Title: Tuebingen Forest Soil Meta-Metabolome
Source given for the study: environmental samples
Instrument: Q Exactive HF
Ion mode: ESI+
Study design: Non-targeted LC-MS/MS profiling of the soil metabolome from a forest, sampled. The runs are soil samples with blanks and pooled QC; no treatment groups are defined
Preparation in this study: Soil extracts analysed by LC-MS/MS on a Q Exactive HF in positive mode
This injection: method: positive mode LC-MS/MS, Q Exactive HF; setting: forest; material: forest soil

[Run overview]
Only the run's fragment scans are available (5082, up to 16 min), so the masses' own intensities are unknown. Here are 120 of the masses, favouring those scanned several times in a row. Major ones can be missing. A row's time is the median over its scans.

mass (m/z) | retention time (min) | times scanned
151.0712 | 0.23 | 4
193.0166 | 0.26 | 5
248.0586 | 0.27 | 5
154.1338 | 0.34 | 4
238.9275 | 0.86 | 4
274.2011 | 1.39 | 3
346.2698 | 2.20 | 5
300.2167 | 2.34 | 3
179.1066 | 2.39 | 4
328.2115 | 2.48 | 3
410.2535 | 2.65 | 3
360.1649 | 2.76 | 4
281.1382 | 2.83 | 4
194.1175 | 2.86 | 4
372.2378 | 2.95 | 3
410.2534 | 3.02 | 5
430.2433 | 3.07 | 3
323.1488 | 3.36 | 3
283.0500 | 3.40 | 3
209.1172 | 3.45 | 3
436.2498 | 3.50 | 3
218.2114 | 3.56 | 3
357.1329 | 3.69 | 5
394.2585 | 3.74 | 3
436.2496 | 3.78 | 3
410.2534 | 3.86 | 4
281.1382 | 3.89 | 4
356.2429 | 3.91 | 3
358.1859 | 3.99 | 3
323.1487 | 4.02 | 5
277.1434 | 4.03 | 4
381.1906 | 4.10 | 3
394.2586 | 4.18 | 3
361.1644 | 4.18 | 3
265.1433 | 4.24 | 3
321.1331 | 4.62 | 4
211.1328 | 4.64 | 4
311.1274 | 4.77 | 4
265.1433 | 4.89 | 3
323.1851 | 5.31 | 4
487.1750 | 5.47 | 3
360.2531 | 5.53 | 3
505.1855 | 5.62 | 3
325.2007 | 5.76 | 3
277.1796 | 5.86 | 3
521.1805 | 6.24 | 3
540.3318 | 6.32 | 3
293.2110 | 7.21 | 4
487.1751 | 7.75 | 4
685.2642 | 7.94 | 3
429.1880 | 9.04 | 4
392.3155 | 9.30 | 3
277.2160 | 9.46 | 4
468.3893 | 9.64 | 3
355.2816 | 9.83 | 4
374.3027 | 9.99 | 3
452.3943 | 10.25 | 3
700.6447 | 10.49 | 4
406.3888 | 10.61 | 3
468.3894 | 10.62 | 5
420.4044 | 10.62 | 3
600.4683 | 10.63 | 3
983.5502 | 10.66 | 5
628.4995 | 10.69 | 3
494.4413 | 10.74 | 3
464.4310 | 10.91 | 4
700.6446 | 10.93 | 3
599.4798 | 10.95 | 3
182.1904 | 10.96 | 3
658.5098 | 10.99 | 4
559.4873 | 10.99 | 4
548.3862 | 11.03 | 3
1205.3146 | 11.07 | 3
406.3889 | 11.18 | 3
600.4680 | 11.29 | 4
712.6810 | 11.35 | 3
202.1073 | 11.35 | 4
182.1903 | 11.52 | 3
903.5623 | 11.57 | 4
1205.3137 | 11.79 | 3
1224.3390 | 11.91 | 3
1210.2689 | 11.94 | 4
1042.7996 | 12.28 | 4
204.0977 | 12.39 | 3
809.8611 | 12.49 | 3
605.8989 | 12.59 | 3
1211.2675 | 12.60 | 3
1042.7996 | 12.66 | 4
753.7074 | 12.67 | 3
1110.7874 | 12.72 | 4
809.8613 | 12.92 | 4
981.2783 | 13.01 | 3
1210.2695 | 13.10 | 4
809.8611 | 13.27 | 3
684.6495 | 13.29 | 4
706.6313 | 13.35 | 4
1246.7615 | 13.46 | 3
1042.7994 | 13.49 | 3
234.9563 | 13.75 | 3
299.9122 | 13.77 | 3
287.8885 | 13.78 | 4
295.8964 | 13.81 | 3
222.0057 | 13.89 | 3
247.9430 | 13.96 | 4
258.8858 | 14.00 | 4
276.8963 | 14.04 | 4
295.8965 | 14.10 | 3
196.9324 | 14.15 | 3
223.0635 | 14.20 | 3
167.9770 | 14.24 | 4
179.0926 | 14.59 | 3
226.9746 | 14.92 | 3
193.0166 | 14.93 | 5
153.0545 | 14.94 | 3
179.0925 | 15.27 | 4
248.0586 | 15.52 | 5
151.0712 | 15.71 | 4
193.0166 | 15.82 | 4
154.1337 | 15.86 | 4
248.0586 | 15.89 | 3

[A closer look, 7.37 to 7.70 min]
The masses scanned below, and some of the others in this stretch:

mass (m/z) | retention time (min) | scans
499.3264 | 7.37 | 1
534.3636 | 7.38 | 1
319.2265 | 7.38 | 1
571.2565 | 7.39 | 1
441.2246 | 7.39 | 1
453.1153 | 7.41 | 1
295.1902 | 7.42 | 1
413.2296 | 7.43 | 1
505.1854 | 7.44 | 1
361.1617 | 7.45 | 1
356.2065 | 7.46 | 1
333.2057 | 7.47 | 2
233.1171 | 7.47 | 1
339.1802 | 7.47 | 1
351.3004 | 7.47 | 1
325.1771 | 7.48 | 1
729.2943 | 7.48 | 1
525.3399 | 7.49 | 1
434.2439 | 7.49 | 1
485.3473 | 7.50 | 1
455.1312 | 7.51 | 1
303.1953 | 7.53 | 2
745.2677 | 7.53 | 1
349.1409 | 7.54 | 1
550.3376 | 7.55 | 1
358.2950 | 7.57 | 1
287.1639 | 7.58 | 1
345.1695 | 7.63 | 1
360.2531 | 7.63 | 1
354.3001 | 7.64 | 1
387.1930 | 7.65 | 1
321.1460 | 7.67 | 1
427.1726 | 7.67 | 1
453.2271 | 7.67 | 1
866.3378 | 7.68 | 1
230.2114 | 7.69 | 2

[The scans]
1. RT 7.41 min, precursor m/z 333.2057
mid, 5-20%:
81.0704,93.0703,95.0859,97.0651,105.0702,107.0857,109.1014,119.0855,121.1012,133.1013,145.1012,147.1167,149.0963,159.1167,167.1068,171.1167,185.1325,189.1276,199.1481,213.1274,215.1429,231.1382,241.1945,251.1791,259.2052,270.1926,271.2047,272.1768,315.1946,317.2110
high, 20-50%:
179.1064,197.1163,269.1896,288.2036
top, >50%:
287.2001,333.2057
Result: Ion C20H29O4+, likely [M+H]+ of C20H28O4; structure open.
Peaks:
- 333.2057 precursor
- 287.2001 C19H27O2+ (loss of CH2O2)
- 272.1768 C18H24O2+•
- 269.1896 C19H25O+ (loss of CH2O2 + H2O)
- 259.2052 C18H27O+ (loss of C2H2O3)
- 251.1791 C19H23+
- 241.1945 C18H25+ (loss of C2H4O4)
- 231.1382 C15H19O2+
- 215.1429 C15H19O+
- 213.1274 C15H17O+
- 199.1481 C15H19+
- 189.1276 C13H17O+
- 185.1325 C14H17+
- 179.1064 C11H15O2+
- 171.1167 C13H15+
- 167.1068 C10H15O2+
- 119.0855 C9H11+
- 109.1014 C8H13+
- 107.0857 C8H11+
- 105.0702 C8H9+
- 97.0651 C6H9O+
- 95.0859 C7H11+
- 93.0703 C7H9+
- 81.0704 C6H9+

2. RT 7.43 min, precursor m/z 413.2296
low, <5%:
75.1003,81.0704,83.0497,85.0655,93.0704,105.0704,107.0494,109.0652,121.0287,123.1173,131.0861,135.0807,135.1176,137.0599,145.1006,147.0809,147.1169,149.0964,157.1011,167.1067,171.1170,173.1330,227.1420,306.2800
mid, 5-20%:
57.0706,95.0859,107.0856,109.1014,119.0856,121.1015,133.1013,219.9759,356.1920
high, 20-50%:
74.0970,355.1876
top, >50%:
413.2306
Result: Ion C23H34NaO5+, likely [M+Na]+ of C23H34O5; structure open.
Peaks:
- 413.2306 precursor
- 355.1876 C20H28NaO4+ (loss of C3H6O)
- 227.1420 C14H20NaO+
- 173.1330 C13H17+
- 171.1170 C13H15+
- 167.1067 C10H15O2+
- 157.1011 C12H13+
- 137.0599 C8H9O2+
- 135.1176 C10H15+
- 135.0807 C9H11O+
- 123.1173 C9H15+
- 121.0287 C7H5O2+
- 119.0856 C9H11+
- 109.1014 C8H13+
- 109.0652 C7H9O+
- 107.0856 C8H11+
- 107.0494 C7H7O+
- 105.0704 C8H9+
- 95.0859 C7H11+
- 93.0704 C7H9+
- 85.0655 C5H9O+
- 83.0497 C5H7O+
- 81.0704 C6H9+
- 57.0706 C4H9+

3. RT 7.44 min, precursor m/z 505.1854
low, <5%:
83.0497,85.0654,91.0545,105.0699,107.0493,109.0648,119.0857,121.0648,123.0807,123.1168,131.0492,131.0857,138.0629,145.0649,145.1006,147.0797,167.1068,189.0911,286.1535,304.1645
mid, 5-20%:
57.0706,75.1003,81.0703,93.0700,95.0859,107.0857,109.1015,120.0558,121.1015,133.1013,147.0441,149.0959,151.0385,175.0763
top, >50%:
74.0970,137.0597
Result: Best ion formula, uncertain: C29H29O8+. Another ion of the same compound would help confirm this. Some main peaks are unassigned, so the spectrum may be mixed.

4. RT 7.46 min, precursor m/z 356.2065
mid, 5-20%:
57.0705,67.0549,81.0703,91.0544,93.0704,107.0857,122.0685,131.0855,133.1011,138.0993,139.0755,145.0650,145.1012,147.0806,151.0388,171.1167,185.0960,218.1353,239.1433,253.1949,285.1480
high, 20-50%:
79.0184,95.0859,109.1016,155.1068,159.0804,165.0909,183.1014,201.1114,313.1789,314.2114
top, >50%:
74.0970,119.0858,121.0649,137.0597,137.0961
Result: Ion formula C18H30NO6+; adduct and structure open.
Peaks:
- 285.1480 C18H21O3+
- 239.1433 C17H19O+
- 185.0960 C13H13O+
- 183.1014 C10H15O3+
- 171.1167 C13H15+
- 165.0909 C10H13O2+
- 159.0804 C11H11O+
- 155.1068 C9H15O2+
- 151.0388 C8H7O3+
- 145.0650 C10H9O+
- 139.0755 C8H11O2+
- 137.0961 C9H13O+
- 137.0597 C8H9O2+
- 121.0649 C8H9O+
- 119.0858 C9H11+
- 109.1016 C8H13+
- 107.0857 C8H11+
- 95.0859 C7H11+
- 93.0704 C7H9+
- 91.0544 C7H7+
- 81.0703 C6H9+
- 79.0184 C5H3O+
- 67.0549 C5H7+
- 57.0705 C4H9+

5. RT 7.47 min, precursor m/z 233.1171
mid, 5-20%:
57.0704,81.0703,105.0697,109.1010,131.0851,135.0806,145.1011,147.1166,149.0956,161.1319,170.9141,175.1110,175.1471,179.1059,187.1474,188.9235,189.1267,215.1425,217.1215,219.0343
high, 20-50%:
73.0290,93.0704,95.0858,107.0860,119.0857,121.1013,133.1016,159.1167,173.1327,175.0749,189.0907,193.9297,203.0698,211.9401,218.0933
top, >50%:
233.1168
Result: Ion formula C14H17O3+; adduct and structure open.
Peaks:
- 233.1168 precursor
- 218.0933 C13H14O3+•
- 203.0698 C12H11O3+ (loss of C2H6)
- 189.1267 C13H17O+ (loss of CO2)
- 189.0907 C12H13O2+ (loss of C2H4O)
- 175.0749 C11H11O2+ (loss of C3H6O)
- 161.1319 C12H17+ (loss of C2O3)
- 135.0806 C9H11O+ (loss of C5H6O2)
- 119.0857 C9H11+
- 109.1010 C8H13+
- 107.0860 C8H11+
- 105.0697 C8H9+
- 95.0858 C7H11+
- 93.0704 C7H9+
- 81.0703 C6H9+
- 73.0290 C3H5O2+
- 57.0704 C4H9+

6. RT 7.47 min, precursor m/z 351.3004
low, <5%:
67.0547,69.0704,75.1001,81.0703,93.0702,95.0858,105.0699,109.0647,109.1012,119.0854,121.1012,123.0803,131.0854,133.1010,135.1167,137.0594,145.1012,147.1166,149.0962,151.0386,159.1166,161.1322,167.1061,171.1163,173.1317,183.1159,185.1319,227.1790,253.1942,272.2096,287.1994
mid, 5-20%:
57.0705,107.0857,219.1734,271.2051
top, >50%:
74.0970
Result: Best ion formula, uncertain: C21H39N2O2+. Another ion of the same compound would help confirm this.
Peaks:
- 109.1012 C8H13+
- 107.0857 C8H11+
- 95.0858 C7H11+
- 81.0703 C6H9+
- 74.0970 C4H12N+
- 57.0705 C4H9+

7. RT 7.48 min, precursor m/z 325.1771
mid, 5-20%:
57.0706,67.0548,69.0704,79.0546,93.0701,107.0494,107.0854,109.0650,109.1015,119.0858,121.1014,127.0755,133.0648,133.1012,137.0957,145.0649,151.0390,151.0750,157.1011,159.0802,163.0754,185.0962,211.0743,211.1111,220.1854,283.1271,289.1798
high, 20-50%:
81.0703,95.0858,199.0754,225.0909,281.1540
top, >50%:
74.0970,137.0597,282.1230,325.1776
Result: Ion formula C19H26NaO3+; adduct and structure open. Another ion of the same compound would help confirm this.
Peaks:
- 325.1776 precursor
- 289.1798 C18H25O3+ (loss of CHNa)
- 282.1230 C16H19NaO3+•
- 211.1111 C15H15O+
- 199.0754 C13H11O2+
- 185.0962 C13H13O+
- 163.0754 C10H11O2+
- 159.0802 C11H11O+
- 157.1011 C12H13+
- 151.0750 C9H11O2+
- 151.0390 C8H7O3+
- 145.0649 C10H9O+
- 137.0957 C9H13O+
- 137.0597 C8H9O2+
- 133.0648 C9H9O+
- 127.0755 C7H11O2+
- 119.0858 C9H11+
- 109.1015 C8H13+
- 109.0650 C7H9O+
- 107.0854 C8H11+
- 107.0494 C7H7O+
- 95.0858 C7H11+
- 93.0701 C7H9+
- 81.0703 C6H9+
- 79.0546 C6H7+
- 69.0704 C5H9+
- 67.0548 C5H7+
- 57.0706 C4H9+

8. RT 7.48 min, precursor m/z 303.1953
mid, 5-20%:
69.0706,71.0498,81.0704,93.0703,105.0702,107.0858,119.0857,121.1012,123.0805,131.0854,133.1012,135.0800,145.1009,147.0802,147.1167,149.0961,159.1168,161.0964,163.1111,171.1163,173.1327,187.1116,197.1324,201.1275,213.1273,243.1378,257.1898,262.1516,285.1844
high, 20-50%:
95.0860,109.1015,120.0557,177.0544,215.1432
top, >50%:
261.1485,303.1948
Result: Ion formula C19H27O3+; adduct and structure open.
Peaks:
- 303.1948 precursor
- 285.1844 C19H25O2+ (loss of H2O)
- 261.1485 C16H21O3+ (loss of C3H6)
- 257.1898 C18H25O+ (loss of CH2O2)
- 243.1378 C16H19O2+ (loss of C3H8O)
- 215.1432 C15H19O+ (loss of C4H8O2)
- 213.1273 C15H17O+ (loss of C4H10O2)
- 201.1275 C14H17O+
- 197.1324 C15H17+
- 187.1116 C13H15O+
- 177.0544 C10H9O3+
- 173.1327 C13H17+
- 171.1163 C13H15+
- 163.1111 C11H15O+
- 161.0964 C11H13O+
- 135.0800 C9H11O+
- 123.0805 C8H11O+
- 119.0857 C9H11+
- 109.1015 C8H13+
- 107.0858 C8H11+
- 105.0702 C8H9+
- 95.0860 C7H11+
- 93.0703 C7H9+
- 81.0704 C6H9+
- 71.0498 C4H7O+
- 69.0706 C5H9+

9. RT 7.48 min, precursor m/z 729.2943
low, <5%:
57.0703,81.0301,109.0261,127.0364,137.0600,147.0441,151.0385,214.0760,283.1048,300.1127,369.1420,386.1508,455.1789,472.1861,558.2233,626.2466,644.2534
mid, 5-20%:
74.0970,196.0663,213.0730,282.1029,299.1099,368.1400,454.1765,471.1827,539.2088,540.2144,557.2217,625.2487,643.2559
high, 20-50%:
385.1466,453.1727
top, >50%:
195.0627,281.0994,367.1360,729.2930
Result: Ion C32H50NaO17+, likely [M+Na]+ of C32H50O17; structure open. Likely class: Carboxylic acids and derivatives.
Ranked candidates for C32H50O17 [M+Na]+:
- CC(O)CC(=O)OC(C)CC(=O)OC(C)CC(=O)OC(C)CC(=O)OC(C)CC(=O)OC(C)CC(=O)OC(C)CC(=O)OC(C)CC(=O)O (in silico), p=0.23
- other, p=0.77
Peaks:
- 729.2930 precursor
- 557.2217 C24H38NaO13+
- 453.1727 C20H30NaO10+
- 385.1466 C16H26NaO9+
- 367.1360 C16H24NaO8+
- 299.1099 C12H20NaO7+
- 281.0994 C12H18NaO6+
- 213.0730 C8H14NaO5+
- 195.0627 C8H12NaO4+
- 137.0600 C8H9O2+

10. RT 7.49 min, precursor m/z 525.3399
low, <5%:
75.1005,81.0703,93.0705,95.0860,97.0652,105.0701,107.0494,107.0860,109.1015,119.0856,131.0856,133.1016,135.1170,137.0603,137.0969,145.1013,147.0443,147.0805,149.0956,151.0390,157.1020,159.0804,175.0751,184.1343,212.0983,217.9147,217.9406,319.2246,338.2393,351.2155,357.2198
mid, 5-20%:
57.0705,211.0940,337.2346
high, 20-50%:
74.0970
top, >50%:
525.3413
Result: Best ion formula, uncertain: C27H50NaO8+. Another ion of the same compound would help confirm this.

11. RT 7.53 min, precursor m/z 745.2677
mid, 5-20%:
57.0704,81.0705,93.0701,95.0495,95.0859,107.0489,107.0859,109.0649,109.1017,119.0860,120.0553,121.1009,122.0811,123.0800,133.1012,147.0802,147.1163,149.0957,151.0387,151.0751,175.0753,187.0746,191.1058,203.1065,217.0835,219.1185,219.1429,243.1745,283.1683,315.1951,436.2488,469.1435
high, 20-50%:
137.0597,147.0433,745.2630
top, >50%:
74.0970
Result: Comes out with scan 9, and the two masses fit one molecule, C32H50O17, as [M+Na]+ there and [M+K]+ here. Without that clue: Low-mass fragments fit 122.0811 C4H12NO3+, 119.0860 C9H11+, 109.1017 C8H13+, 109.0649 C7H9O+, 107.0859 C8H11+, 107.0489 C7H7O+, 95.0859 C7H11+, 95.0495 C6H7O+, 93.0701 C7H9+, 74.0970 C4H12N+, 57.0704 C4H9+.

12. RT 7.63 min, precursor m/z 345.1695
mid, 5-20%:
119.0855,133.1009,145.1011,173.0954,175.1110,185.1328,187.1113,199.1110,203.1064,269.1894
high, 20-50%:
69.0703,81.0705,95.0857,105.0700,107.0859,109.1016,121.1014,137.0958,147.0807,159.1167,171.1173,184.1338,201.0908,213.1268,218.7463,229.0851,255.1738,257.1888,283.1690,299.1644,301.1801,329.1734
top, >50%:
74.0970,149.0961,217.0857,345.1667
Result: Precursor loses CO2 to 301.1801, CH2O2 to 299.1644, C5H8O4 to 213.1268, C6H10O4 to 199.1110. Low-mass fragments fit 171.1173 C13H15+, 119.0855 C9H11+, 109.1016 C8H13+, 107.0859 C8H11+, 105.0700 C8H9+, 95.0857 C7H11+, 69.0703 C5H9+.

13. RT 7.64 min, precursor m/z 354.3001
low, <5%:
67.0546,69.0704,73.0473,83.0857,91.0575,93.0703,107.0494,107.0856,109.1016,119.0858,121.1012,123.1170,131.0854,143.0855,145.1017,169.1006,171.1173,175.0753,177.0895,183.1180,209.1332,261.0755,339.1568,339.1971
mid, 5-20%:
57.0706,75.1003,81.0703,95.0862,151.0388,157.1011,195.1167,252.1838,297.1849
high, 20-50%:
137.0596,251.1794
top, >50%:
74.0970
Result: Ion formula C21H40NO3+; adduct and structure open.
Peaks:
- 157.1011 C12H13+
- 137.0596 C8H9O2+
- 109.1016 C8H13+
- 107.0856 C8H11+
- 95.0862 C7H11+
- 93.0703 C7H9+
- 81.0703 C6H9+
- 69.0704 C5H9+
- 57.0706 C4H9+

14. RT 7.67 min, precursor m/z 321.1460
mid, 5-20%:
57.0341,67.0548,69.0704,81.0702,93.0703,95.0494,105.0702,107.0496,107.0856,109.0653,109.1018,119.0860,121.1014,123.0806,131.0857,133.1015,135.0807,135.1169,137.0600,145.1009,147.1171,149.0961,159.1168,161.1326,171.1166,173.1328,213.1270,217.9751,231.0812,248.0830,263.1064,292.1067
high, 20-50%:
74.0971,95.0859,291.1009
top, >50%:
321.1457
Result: Best ion formula, uncertain: C19H22NaO3+.
Peaks:
- 321.1457 precursor
- 213.1270 C15H17O+
- 173.1328 C13H17+
- 171.1166 C13H15+
- 161.1326 C12H17+
- 137.0600 C8H9O2+
- 135.1169 C10H15+
- 135.0807 C9H11O+
- 123.0806 C8H11O+
- 119.0860 C9H11+
- 109.1018 C8H13+
- 109.0653 C7H9O+
- 107.0856 C8H11+
- 107.0496 C7H7O+
- 105.0702 C8H9+
- 95.0859 C7H11+
- 95.0494 C6H7O+
- 93.0703 C7H9+
- 81.0702 C6H9+
- 69.0704 C5H9+
- 67.0548 C5H7+
- 57.0341 C3H5O+

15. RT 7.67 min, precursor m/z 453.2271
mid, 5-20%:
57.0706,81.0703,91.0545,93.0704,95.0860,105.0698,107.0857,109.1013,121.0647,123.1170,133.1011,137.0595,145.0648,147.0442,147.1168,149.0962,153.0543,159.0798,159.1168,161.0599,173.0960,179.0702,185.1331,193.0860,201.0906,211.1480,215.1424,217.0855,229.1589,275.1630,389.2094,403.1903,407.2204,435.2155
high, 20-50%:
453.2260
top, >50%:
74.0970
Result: Best ion formula, uncertain: C27H33O6+.

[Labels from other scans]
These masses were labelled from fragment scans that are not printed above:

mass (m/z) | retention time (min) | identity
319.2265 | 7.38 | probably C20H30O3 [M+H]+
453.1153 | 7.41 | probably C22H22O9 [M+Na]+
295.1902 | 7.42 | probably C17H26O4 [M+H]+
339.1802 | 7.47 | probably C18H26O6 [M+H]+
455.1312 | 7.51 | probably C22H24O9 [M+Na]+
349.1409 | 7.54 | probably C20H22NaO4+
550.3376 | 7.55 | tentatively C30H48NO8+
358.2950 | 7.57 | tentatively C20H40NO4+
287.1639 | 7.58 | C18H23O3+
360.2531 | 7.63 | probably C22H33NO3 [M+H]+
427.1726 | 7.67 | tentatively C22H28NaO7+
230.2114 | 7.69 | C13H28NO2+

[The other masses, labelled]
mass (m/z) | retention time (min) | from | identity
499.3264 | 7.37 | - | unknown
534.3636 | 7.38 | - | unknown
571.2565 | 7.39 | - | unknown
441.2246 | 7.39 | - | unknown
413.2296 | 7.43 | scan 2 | probably C23H34O5 [M+Na]+
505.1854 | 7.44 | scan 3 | tentatively C29H29O8+ (the spectrum may be mixed)
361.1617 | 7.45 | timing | probably [M+Na]+ of the molecule that gives 339.1802 (C18H26O6)
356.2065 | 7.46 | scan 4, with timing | probably [M+NH4]+ of the molecule that gives 339.1802 (C18H26O6)
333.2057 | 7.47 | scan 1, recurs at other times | probably C20H28O4 [M+H]+ (perhaps background, or a peak's tail)
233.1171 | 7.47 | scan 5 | C14H17O3+
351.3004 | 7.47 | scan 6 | tentatively C21H39N2O2+
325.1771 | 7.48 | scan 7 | probably C19H26NaO3+
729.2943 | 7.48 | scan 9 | probably C32H50O17 [M+Na]+
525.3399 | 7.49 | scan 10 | tentatively C27H50NaO8+
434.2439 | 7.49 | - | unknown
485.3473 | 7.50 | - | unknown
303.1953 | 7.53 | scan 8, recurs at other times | C19H27O3+ (perhaps background, or a peak's tail)
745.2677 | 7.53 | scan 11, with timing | probably [M+K]+ of the molecule that gives 729.2943 (C32H50O17)
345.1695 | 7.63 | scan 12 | unknown
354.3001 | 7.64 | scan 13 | C21H40NO3+
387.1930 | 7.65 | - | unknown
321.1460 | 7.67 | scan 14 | tentatively C19H22NaO3+
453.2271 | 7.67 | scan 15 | tentatively C27H33O6+
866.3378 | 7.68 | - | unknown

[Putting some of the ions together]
- At 7.47 min, 3 masses probably come from one molecule, C18H26O6: 339.1802 [M+H]+, 361.1617 [M+Na]+ and 356.2065 [M+NH4]+.
- At 7.48 min, 2 masses probably come from one molecule, C32H50O17: 729.2943 [M+Na]+ and 745.2677 [M+K]+.